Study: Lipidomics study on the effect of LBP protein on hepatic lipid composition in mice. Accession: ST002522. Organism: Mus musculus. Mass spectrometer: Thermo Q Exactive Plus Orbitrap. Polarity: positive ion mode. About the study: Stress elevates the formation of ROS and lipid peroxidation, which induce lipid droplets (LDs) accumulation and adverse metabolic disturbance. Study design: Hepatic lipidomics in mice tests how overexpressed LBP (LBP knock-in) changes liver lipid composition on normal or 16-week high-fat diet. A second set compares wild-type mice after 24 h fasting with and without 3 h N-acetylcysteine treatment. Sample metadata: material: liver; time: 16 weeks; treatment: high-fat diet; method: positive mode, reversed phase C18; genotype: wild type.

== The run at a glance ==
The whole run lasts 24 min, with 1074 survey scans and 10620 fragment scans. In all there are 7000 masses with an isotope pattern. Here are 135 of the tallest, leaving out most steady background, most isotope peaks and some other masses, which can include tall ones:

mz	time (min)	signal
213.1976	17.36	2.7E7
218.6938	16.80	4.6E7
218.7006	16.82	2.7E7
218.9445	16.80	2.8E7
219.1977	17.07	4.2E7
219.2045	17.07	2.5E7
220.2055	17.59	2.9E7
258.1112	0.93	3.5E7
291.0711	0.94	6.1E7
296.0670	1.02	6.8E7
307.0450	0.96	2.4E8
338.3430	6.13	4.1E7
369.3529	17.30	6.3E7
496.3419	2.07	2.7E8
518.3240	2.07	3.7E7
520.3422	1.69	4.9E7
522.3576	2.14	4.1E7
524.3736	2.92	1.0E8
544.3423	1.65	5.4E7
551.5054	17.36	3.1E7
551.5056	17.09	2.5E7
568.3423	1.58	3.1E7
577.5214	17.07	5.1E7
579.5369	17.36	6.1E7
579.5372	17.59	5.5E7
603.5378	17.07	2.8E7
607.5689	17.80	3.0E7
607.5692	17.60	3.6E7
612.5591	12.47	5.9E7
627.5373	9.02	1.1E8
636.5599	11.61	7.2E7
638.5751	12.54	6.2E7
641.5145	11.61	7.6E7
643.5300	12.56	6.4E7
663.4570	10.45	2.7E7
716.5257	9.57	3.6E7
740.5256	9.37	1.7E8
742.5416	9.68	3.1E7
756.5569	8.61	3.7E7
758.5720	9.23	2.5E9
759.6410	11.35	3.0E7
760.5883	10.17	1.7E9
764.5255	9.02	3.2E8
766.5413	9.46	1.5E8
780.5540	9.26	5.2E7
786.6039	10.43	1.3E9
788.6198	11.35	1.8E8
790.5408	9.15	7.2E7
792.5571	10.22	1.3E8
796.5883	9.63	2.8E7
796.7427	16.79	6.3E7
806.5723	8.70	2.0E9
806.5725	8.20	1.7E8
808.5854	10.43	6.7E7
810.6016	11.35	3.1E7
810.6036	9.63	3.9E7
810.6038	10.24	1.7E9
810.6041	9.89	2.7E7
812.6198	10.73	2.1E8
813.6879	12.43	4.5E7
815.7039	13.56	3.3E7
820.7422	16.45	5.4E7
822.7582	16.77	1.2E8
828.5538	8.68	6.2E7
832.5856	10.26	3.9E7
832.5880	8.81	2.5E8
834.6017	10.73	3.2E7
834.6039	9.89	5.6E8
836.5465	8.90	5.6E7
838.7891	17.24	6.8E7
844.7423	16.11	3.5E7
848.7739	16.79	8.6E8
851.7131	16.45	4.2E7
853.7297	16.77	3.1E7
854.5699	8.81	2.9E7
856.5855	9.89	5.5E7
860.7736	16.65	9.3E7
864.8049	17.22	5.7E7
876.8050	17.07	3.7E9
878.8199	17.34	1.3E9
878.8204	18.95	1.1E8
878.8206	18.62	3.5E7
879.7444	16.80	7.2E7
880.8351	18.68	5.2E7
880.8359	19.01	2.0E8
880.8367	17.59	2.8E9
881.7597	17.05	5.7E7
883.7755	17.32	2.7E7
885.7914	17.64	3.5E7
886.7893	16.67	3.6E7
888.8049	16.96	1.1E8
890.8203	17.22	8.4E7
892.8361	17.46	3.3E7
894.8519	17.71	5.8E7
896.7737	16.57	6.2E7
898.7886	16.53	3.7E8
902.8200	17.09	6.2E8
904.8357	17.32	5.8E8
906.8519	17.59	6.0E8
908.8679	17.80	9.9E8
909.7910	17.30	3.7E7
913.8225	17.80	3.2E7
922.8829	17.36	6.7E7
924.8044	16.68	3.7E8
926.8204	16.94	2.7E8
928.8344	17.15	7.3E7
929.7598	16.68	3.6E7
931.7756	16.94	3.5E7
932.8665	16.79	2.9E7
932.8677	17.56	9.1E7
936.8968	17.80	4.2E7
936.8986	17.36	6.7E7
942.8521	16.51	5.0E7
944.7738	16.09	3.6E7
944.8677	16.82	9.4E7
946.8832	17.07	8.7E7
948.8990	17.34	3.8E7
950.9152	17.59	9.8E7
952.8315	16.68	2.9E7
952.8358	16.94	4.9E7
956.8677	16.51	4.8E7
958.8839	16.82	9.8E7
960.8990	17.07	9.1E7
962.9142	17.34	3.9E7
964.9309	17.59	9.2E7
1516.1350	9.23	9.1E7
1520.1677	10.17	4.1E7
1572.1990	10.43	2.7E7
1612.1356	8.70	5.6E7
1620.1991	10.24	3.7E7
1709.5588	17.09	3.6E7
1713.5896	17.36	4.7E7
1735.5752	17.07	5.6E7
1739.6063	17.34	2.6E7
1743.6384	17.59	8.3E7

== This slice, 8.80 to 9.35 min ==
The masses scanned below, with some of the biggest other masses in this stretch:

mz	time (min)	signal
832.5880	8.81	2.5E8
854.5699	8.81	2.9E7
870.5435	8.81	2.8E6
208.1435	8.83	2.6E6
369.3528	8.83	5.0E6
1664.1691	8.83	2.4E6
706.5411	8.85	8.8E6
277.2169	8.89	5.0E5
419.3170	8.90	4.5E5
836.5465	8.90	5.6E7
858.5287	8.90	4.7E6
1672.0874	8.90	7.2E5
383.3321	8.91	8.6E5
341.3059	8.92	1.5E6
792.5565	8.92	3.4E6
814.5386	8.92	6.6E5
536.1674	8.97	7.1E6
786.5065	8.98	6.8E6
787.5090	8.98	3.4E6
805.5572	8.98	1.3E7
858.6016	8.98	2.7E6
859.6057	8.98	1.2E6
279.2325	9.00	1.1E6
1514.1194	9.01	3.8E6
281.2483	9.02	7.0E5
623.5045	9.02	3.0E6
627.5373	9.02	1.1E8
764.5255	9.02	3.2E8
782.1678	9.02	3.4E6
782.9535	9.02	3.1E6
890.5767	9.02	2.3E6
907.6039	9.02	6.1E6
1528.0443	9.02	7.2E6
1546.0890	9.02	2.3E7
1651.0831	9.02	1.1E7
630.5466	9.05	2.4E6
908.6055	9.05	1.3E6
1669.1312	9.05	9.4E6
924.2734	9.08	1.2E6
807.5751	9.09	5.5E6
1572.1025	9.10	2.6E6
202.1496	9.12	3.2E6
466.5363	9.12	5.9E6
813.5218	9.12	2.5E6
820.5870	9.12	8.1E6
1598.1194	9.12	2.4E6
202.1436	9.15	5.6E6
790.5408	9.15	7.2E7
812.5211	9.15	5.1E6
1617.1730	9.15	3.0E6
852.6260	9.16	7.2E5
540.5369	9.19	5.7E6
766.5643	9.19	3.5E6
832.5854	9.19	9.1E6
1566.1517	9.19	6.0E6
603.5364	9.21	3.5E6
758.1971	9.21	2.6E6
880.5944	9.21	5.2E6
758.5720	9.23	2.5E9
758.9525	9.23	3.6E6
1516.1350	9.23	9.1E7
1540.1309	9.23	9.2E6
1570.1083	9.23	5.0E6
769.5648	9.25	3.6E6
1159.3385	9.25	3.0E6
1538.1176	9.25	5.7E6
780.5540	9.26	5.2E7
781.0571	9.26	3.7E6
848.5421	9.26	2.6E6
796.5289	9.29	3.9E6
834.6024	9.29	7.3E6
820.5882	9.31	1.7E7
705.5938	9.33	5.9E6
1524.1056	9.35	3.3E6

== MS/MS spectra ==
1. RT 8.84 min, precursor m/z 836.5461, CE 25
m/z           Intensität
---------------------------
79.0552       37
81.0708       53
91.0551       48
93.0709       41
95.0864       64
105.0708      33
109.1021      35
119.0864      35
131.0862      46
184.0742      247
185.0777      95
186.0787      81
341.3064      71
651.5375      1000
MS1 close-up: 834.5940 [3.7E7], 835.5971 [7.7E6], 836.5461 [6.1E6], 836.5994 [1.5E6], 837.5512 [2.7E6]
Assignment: Fragments are those of a phosphatidylserine. Mass fits PS 40:6, C46H78NO10P, as [M+H]+.
Assigned peaks:
81.0708 = C6H9+
91.0551 = C7H7+
93.0709 = C7H9+
95.0864 = C7H11+
131.0862 = C10H11+

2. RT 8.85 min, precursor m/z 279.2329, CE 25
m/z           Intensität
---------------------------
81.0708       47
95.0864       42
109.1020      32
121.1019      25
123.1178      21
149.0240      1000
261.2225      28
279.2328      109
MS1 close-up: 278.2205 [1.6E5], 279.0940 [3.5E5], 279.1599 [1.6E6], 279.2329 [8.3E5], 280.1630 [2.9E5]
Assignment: Composition C18H31O2+; not identified further. Much of the strong signal is not assigned to this ion. The spectrum may be mixed.

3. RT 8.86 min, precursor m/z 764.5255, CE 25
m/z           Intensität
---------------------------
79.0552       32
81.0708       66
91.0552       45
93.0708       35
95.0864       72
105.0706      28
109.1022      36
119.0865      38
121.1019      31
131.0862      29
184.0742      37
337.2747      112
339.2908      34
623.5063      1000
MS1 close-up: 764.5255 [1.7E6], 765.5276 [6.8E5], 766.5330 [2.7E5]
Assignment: phosphatidylethanolamine; PE 38:6; C43H74NO8P; [M+H]+.
Assigned peaks:
81.0708 = C6H9+
91.0552 = C7H7+
95.0864 = C7H11+

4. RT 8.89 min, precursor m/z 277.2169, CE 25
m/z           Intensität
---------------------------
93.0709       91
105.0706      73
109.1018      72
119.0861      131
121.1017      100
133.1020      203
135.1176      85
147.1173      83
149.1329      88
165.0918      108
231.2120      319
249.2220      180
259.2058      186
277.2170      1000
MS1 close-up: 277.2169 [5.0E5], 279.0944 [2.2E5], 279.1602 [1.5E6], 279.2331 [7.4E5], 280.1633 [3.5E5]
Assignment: Composition C18H29O2+; not identified further. Confidence 1.00.
Assigned peaks:
93.0709 = C7H9+
105.0706 = C8H9+
109.1018 = C8H13+
119.0861 = C9H11+
121.1017 = C9H13+
133.1020 = C10H13+
135.1176 = C10H15+
147.1173 = C11H15+
149.1329 = C11H17+
165.0918 = C10H13O2+
231.2120 = C17H27+ (loss of CH2O2)
277.2170 = precursor

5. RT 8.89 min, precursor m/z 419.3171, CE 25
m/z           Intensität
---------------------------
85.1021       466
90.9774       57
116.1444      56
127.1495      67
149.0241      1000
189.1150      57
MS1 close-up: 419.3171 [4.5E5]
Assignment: [M+H]+ of C26H42O4; probably Diisononyl phthalate, CC(C)CCCCCCOC(=O)c1ccccc1C(=O)OCCCCCCC(C)C or a near isomer. Confidence 0.85. Likely class: Benzene and substituted derivatives.
Assigned peaks:
85.1021 = C6H13+
127.1495 = C9H19+
149.0241 = C8H5O3+
Chance of each structure for C26H42O4 [M+H]+:
0.40 Diisononyl phthalate, CC(C)CCCCCCOC(=O)c1ccccc1C(=O)OCCCCCCC(C)C
0.04 Bis(3,5,5-trimethylhexyl) phthalate, CC(CCOC(=O)c1ccccc1C(=O)OCCC(C)CC(C)(C)C)CC(C)(C)C
0.56 other

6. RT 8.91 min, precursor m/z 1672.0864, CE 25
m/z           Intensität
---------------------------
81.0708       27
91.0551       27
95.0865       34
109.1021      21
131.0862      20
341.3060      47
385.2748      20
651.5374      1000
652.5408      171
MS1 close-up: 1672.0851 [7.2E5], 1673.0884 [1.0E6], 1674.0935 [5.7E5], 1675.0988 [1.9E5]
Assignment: Appears at about the same time as scan 1, and together they fit one molecule, C46H78NO10P, as [M+H]+ there and [2M+H]+ here. The ion is then C92H157N2O20P2+.

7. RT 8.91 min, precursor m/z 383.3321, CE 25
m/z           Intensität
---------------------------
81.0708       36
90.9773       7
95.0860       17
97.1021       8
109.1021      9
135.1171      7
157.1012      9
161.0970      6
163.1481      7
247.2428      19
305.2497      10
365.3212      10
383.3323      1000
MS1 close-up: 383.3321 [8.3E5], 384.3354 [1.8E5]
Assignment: Composition C27H43O+; not identified further. Confidence 0.98. Likely class: Steroids and steroid derivatives. A better scan would help confirm this.
Assigned peaks:
81.0708 = C6H9+
95.0860 = C7H11+
97.1021 = C7H13+
109.1021 = C8H13+
135.1171 = C10H15+
161.0970 = C11H13O+
383.3323 = precursor
Chance of each structure:
0.43 3,5-cholestadien-7-one, CC(C)CCCC(C)C1CCC2C3C(=O)C=C4C=CCCC4(C)C3CCC12C as [M+H]+
0.13 CC(C)CCCC(C)C1CCC2C3=CC=C4CC(=O)CCC4(C)C3CCC21C as [M+H]+
0.06 7-Oxocholesterol, CC(C)CCCC(C)C1CCC2C3C(=O)C=C4CC(O)CCC4(C)C3CCC12C as [M+H-H2O]+
0.04 CC(C)CCCC(C)C1CCC2C3C(C=O)=C4C=CCCC4(C)C3CCC12C as [M+H]+
0.34 other

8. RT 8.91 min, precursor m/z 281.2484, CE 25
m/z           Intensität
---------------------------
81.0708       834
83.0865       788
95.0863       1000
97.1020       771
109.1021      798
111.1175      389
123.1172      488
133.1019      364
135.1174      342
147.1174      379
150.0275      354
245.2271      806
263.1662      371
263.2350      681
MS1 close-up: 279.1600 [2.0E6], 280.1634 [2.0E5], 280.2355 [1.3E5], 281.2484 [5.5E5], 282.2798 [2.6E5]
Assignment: Composition C18H33O2+; not identified further. Confidence 1.00. Likely class: Fatty Acyls.
Assigned peaks:
81.0708 = C6H9+
83.0865 = C6H11+
95.0863 = C7H11+
97.1020 = C7H13+
109.1021 = C8H13+
111.1175 = C8H15+
123.1172 = C9H15+
133.1019 = C10H13+
135.1174 = C10H15+
147.1174 = C11H15+

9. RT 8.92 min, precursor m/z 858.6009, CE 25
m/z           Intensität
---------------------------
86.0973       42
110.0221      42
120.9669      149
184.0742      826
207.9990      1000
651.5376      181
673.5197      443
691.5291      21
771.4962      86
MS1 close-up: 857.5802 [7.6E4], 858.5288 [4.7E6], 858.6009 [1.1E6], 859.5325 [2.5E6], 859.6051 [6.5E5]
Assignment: Composition C50H85NO8P+; not identified further. Confidence 0.97. Likely class: Glycerophospholipids. The spectrum may be mixed.
Assigned peaks:
86.0973 = C5H12N+
184.0742 = C5H15NO4P+
651.5376 = C36H76O7P+
673.5197 = C38H74O7P+

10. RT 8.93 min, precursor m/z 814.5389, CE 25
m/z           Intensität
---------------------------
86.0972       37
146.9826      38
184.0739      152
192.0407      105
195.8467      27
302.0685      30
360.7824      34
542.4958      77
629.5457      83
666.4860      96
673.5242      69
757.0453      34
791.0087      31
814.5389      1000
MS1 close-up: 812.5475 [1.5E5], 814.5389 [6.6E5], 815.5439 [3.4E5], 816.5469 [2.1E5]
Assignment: Composition C45H78NNaO8P+; not identified further. Confidence 0.93. Likely class: Glycerophospholipids. A better scan would help confirm this.
Assigned peaks:
86.0972 = C5H12N+
146.9826 = C2H5NaO4P+
192.0407 = C4H12NNaO4P+
814.5389 = precursor

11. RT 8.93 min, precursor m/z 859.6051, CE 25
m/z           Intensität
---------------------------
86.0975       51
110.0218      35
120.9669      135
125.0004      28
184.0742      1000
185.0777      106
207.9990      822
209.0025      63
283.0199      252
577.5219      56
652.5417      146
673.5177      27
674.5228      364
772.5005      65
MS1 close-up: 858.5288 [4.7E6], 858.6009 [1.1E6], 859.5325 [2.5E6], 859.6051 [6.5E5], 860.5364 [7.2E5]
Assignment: Likely the lipid PC 42:8 (C50H84NO8P, [M+H]+). The selected precursor is its M+1 isotope peak. Confidence 0.79. The spectrum may be mixed.

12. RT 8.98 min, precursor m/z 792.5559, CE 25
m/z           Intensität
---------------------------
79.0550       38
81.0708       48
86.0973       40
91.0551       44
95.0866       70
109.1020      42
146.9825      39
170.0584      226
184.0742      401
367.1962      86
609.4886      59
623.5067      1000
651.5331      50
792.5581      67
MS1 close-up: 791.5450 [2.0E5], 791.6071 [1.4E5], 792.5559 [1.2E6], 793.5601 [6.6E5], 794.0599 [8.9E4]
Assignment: [M+H]+ of C45H78NO8P; a weak lead is PE-NMe2(22:6(4Z,7Z,10Z,13Z,16Z,19Z)/16:0), CCC=CCC=CCC=CCC=CCC=CCC=CCCC(=O)OCC(COP(=O)(O)OCCN(C)C)OC(=O)CCCCCCCCCCCCCCC or something close to it. Confidence 0.52. Likely class: Glycerophospholipids.
Assigned peaks:
81.0708 = C6H9+
86.0973 = C5H12N+
91.0551 = C7H7+
95.0866 = C7H11+
109.1020 = C8H13+
170.0584 = C4H13NO4P+
184.0742 = C5H15NO4P+
609.4886 = C33H70O7P+
792.5581 = precursor
Chance of each structure for C45H78NO8P [M+H]+:
0.27 PE-NMe2(22:6(4Z,7Z,10Z,13Z,16Z,19Z)/16:0), CCC=CCC=CCC=CCC=CCC=CCC=CCCC(=O)OCC(COP(=O)(O)OCCN(C)C)OC(=O)CCCCCCCCCCCCCCC
0.21 PE-NMe2(16:0/22:6(4Z,7Z,10Z,13Z,16Z,19Z)), CCC=CCC=CCC=CCC=CCC=CCC=CCCC(=O)OC(COC(=O)CCCCCCCCCCCCCCC)COP(=O)(O)OCCN(C)C
0.05 PE-NMe2(18:3(9Z,12Z,15Z)/20:3(5Z,8Z,11Z)), CCC=CCC=CCC=CCCCCCCCC(=O)OCC(COP(=O)(O)OCCN(C)C)OC(=O)CCCC=CCC=CCC=CCCCCCCCC
0.05 PE-NMe2(20:3(8Z,11Z,14Z)/18:3(9Z,12Z,15Z)), CCC=CCC=CCC=CCCCCCCCC(=O)OC(COC(=O)CCCCCCC=CCC=CCC=CCCCCC)COP(=O)(O)OCCN(C)C
0.42 other

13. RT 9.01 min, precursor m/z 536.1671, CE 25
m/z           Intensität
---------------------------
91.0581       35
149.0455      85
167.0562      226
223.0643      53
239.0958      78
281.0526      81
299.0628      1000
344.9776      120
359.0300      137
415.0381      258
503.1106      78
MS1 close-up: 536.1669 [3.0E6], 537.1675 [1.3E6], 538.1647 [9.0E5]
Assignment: Reads as siloxane background ion. Confidence 0.95.

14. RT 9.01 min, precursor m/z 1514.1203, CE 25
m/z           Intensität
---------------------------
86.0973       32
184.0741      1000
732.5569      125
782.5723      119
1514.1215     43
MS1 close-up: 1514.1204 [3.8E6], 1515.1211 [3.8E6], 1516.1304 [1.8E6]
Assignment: Likely the lipid PC 33:1 (C41H80NO8P, [2M+Na]+). This ion alone may not settle the call. Confidence 0.83.

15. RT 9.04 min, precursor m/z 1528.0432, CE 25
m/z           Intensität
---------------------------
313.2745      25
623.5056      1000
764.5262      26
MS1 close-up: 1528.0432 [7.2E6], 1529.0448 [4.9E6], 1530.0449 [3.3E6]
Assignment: Elutes with scan 3, and the two masses fit one molecule, C43H74NO8P, as [M+H]+ there and [2M+H]+ here. So this ion is probably C86H149N2O16P2+.

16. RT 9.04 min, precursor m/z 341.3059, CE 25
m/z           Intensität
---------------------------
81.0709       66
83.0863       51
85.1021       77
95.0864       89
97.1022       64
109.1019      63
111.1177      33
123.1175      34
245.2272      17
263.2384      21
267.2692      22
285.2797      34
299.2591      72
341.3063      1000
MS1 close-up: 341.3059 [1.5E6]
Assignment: Likely the lipid MG 18:0 (C21H42O4, [M+H-H2O]+). Confidence 0.87.
Assigned peaks:
81.0709 = C6H9+
83.0863 = C6H11+
85.1021 = C6H13+
95.0864 = C7H11+
97.1022 = C7H13+
109.1019 = C8H13+
111.1177 = C8H15+
123.1175 = C9H15+
263.2384 = C18H31O+
341.3063 = precursor

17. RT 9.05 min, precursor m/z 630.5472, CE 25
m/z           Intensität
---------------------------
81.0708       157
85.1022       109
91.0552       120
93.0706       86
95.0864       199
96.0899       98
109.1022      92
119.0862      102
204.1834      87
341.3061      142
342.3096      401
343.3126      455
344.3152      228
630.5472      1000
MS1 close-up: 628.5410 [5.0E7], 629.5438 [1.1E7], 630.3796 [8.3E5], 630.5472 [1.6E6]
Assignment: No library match. No formula scored well. By mass alone: 119.0862 C9H11+, 109.1022 C8H13+, 95.0864 C7H11+, 93.0706 C7H9+, 91.0552 C7H7+, 85.1022 C6H13+, 81.0708 C6H9+.

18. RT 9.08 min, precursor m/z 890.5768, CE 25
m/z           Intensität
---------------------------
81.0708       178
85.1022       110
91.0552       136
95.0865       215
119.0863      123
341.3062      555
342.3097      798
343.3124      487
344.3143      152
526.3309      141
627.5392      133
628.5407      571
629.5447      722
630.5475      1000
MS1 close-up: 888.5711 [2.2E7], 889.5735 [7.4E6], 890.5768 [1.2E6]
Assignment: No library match. No formula scored well. By mass alone: 119.0863 C9H11+, 95.0865 C7H11+, 91.0552 C7H7+, 85.1022 C6H13+, 81.0708 C6H9+.

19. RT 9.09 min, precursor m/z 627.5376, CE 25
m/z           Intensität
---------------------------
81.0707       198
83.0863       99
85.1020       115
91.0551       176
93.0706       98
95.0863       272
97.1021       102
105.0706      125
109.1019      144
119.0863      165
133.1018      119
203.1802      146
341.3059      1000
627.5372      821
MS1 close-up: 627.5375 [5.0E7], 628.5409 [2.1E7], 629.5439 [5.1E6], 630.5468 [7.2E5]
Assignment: Composition C41H71O4+; not identified further. Confidence 0.96. Likely class: Glycerolipids.
Assigned peaks:
81.0707 = C6H9+
83.0863 = C6H11+
85.1020 = C6H13+
91.0551 = C7H7+
93.0706 = C7H9+
95.0863 = C7H11+
97.1021 = C7H13+
105.0706 = C8H9+
109.1019 = C8H13+
119.0863 = C9H11+
133.1018 = C10H13+
203.1802 = C15H23+
627.5372 = precursor

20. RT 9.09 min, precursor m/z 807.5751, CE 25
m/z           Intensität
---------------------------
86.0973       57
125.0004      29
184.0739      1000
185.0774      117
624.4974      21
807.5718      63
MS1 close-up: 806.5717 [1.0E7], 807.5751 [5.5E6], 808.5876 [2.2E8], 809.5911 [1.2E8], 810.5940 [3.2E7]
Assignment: Likely the lipid PC 38:6 (C46H80NO8P, [M+H]+). The selected precursor is its M+1 isotope peak. Confidence 0.88.

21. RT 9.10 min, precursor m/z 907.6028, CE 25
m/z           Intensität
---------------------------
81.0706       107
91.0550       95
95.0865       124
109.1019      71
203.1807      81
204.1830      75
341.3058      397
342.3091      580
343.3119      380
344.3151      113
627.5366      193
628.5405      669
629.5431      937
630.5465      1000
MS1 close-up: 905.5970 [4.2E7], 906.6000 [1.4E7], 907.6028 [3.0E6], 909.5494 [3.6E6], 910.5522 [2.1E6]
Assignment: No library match. No formula scored well. By mass alone: 109.1019 C8H13+, 95.0865 C7H11+, 91.0550 C7H7+, 81.0706 C6H9+.

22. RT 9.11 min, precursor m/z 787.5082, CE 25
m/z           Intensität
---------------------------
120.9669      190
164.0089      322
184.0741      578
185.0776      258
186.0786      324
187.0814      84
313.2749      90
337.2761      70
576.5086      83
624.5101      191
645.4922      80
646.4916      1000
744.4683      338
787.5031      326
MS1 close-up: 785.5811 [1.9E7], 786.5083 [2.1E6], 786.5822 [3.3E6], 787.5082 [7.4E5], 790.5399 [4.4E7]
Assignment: Ion formula probably C43H74NNaO8P+. Confidence 0.89. Likely class: Glycerophospholipids. The selected precursor is its M+1 isotope peak.

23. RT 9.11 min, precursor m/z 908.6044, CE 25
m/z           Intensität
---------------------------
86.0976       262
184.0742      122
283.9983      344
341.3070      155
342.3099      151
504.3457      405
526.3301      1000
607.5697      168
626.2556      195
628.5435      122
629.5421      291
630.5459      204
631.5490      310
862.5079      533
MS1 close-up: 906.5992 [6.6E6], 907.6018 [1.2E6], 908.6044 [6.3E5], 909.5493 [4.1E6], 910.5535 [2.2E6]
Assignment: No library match. No formula scored well. By mass alone: 86.0976 C5H12N+.

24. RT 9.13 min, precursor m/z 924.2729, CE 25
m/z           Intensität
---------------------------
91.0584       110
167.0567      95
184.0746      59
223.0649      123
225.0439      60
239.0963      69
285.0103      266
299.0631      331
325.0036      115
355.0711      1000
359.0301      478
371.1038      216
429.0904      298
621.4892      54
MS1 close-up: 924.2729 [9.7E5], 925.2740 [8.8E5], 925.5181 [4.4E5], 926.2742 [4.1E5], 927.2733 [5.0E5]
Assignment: Reads as siloxane background ion. Confidence 0.95.

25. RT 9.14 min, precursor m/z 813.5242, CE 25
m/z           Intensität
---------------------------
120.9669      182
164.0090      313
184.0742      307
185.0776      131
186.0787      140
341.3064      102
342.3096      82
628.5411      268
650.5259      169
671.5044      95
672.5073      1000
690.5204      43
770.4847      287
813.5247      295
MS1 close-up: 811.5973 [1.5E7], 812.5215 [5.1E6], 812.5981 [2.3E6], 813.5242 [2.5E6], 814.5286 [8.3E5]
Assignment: Ion formula probably C45H76NNaO8P+. The selected precursor is its M+1 isotope peak. Confidence 0.72.

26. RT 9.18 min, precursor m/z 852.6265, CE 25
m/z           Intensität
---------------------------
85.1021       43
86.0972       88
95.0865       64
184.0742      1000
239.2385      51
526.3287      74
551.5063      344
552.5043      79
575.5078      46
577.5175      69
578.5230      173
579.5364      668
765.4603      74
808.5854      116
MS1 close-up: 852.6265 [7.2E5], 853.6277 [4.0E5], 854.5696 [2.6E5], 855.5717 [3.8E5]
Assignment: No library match. No formula scored well. By mass alone: 95.0865 C7H11+, 86.0972 C5H12N+.

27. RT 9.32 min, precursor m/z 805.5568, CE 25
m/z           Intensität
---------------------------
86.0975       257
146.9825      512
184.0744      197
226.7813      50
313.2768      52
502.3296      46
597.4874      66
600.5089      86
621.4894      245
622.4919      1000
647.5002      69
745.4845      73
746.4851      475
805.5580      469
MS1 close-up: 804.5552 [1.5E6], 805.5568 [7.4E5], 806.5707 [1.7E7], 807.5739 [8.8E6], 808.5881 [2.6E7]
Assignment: Tentatively the lipid PC 38:7 (C46H78NO8P, [M+H]+). The selected precursor is its M+1 isotope peak. Confidence 0.65.

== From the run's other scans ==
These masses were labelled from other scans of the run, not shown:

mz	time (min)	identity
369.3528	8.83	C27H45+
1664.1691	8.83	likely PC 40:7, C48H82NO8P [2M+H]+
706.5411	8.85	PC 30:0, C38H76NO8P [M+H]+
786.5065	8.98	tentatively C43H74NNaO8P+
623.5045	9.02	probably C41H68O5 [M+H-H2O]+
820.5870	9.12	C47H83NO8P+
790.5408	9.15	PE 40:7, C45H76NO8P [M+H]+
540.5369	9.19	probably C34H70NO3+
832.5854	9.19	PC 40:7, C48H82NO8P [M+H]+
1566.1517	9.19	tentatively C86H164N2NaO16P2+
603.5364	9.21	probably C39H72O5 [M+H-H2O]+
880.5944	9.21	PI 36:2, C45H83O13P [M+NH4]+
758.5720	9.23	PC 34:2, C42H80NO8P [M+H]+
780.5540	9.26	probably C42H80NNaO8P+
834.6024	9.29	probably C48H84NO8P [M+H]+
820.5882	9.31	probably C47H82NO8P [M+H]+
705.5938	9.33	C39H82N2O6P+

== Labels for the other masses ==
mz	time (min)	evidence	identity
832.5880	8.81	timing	probably [M+H]+ of the molecule that gives 1664.1691 (likely PC 40:7)
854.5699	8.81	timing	probably [M+Na]+ of the molecule that gives 1664.1691 (likely PC 40:7)
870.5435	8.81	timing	probably [M+K]+ of the molecule that gives 1664.1691 (likely PC 40:7)
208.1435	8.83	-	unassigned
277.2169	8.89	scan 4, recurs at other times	C18H29O2+ (perhaps background, or a peak's tail)
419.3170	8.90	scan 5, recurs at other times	likely Diisononyl phthalate or an isomer, C26H42O4 [M+H]+, usually a lab contaminant (perhaps background, or a peak's tail)
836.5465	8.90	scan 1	PS 40:6, C46H78NO10P [M+H]+
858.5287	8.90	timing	probably [M+Na]+ of the molecule that gives 836.5465 (PS 40:6)
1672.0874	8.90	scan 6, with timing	probably [2M+H]+ of the molecule that gives 836.5465 (PS 40:6)
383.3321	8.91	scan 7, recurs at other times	probably C27H43O+ (perhaps background, or a peak's tail)
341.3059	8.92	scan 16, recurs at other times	likely MG 18:0, C21H42O4 [M+H-H2O]+ (perhaps background, or a peak's tail)
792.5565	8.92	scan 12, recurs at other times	tentatively PE-NMe2(22:6(4Z,7Z,10Z,13Z,16Z,19Z)/16:0) or an isomer, C45H78NO8P [M+H]+ (perhaps background, or a peak's tail)
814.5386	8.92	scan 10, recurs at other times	probably C45H78NNaO8P+ (perhaps background, or a peak's tail)
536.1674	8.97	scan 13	probably a siloxane background ion
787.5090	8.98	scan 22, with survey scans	probably an isotope peak of 786.5065
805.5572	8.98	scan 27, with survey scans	probably an isotope peak of 804.5537
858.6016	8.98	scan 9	C50H85NO8P+ (the spectrum may be mixed)
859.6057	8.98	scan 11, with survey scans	probably an isotope peak of 858.6016
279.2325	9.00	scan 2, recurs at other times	probably C18H31O2+ (the spectrum may be mixed) (perhaps background, or a peak's tail)
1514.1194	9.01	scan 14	likely PC 33:1, C41H80NO8P [2M+Na]+
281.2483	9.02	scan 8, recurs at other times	C18H33O2+ (perhaps background, or a peak's tail)
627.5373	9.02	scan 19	C41H71O4+
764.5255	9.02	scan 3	PE 38:6, C43H74NO8P [M+H]+
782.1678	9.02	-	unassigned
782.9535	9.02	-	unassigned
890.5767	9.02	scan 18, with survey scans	probably an isotope peak of 887.5671
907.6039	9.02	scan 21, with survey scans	probably an isotope peak of 904.5936
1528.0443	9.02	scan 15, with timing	probably [2M+H]+ of the molecule that gives 764.5255 (PE 38:6)
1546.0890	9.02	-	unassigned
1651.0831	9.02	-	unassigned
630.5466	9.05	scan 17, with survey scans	probably an isotope peak of 627.5373
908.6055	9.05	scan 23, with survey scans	probably an isotope peak of 904.5936
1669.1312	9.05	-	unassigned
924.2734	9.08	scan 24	probably a siloxane background ion
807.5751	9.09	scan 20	perhaps an isotope peak of C46H81NO8P+
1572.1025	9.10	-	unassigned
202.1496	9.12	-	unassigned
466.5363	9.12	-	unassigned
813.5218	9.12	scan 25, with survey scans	probably an isotope peak of 812.5211
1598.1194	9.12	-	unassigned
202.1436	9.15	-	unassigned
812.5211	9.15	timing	probably [M+Na]+ of the molecule that gives 790.5408 (PE 40:7)
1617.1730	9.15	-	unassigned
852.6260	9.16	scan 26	unassigned
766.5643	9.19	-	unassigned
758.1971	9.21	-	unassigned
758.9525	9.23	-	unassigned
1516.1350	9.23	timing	probably [2M+H]+ of the molecule that gives 758.5720 (PC 34:2)
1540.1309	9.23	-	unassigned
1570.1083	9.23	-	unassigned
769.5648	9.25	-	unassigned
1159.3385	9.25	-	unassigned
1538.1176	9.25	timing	probably [2M+Na]+ of the molecule that gives 758.5720 (PC 34:2)
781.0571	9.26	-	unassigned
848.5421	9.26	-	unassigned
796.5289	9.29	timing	probably [M+K]+ of the molecule that gives 780.5540 (C42H80NO8P)
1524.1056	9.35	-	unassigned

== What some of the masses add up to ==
- At 8.83 min, 4 masses probably come from one molecule, likely PC 40:7 (C48H82NO8P): 1664.1691 [2M+H]+, 832.5880 [M+H]+, 854.5699 [M+Na]+ and 870.5435 [M+K]+.
- At 8.90 min, 3 masses probably come from one molecule, PS 40:6 (C46H78NO10P): 836.5465 [M+H]+, 858.5287 [M+Na]+ and 1672.0874 [2M+H]+.
- At 9.02 min, 2 masses probably come from one molecule, PE 38:6 (C43H74NO8P): 764.5255 [M+H]+ and 1528.0443 [2M+H]+.
- At 9.15 min, 2 masses probably come from one molecule, PE 40:7 (C45H76NO8P): 790.5408 [M+H]+ and 812.5211 [M+Na]+.
- At 9.23 min, 3 masses probably come from one molecule, PC 34:2 (C42H80NO8P): 758.5720 [M+H]+, 1516.1350 [2M+H]+ and 1538.1176 [2M+Na]+.
- At 9.26 min, 2 masses probably come from one molecule, C42H80NO8P: 780.5540 [M+Na]+ and 796.5289 [M+K]+.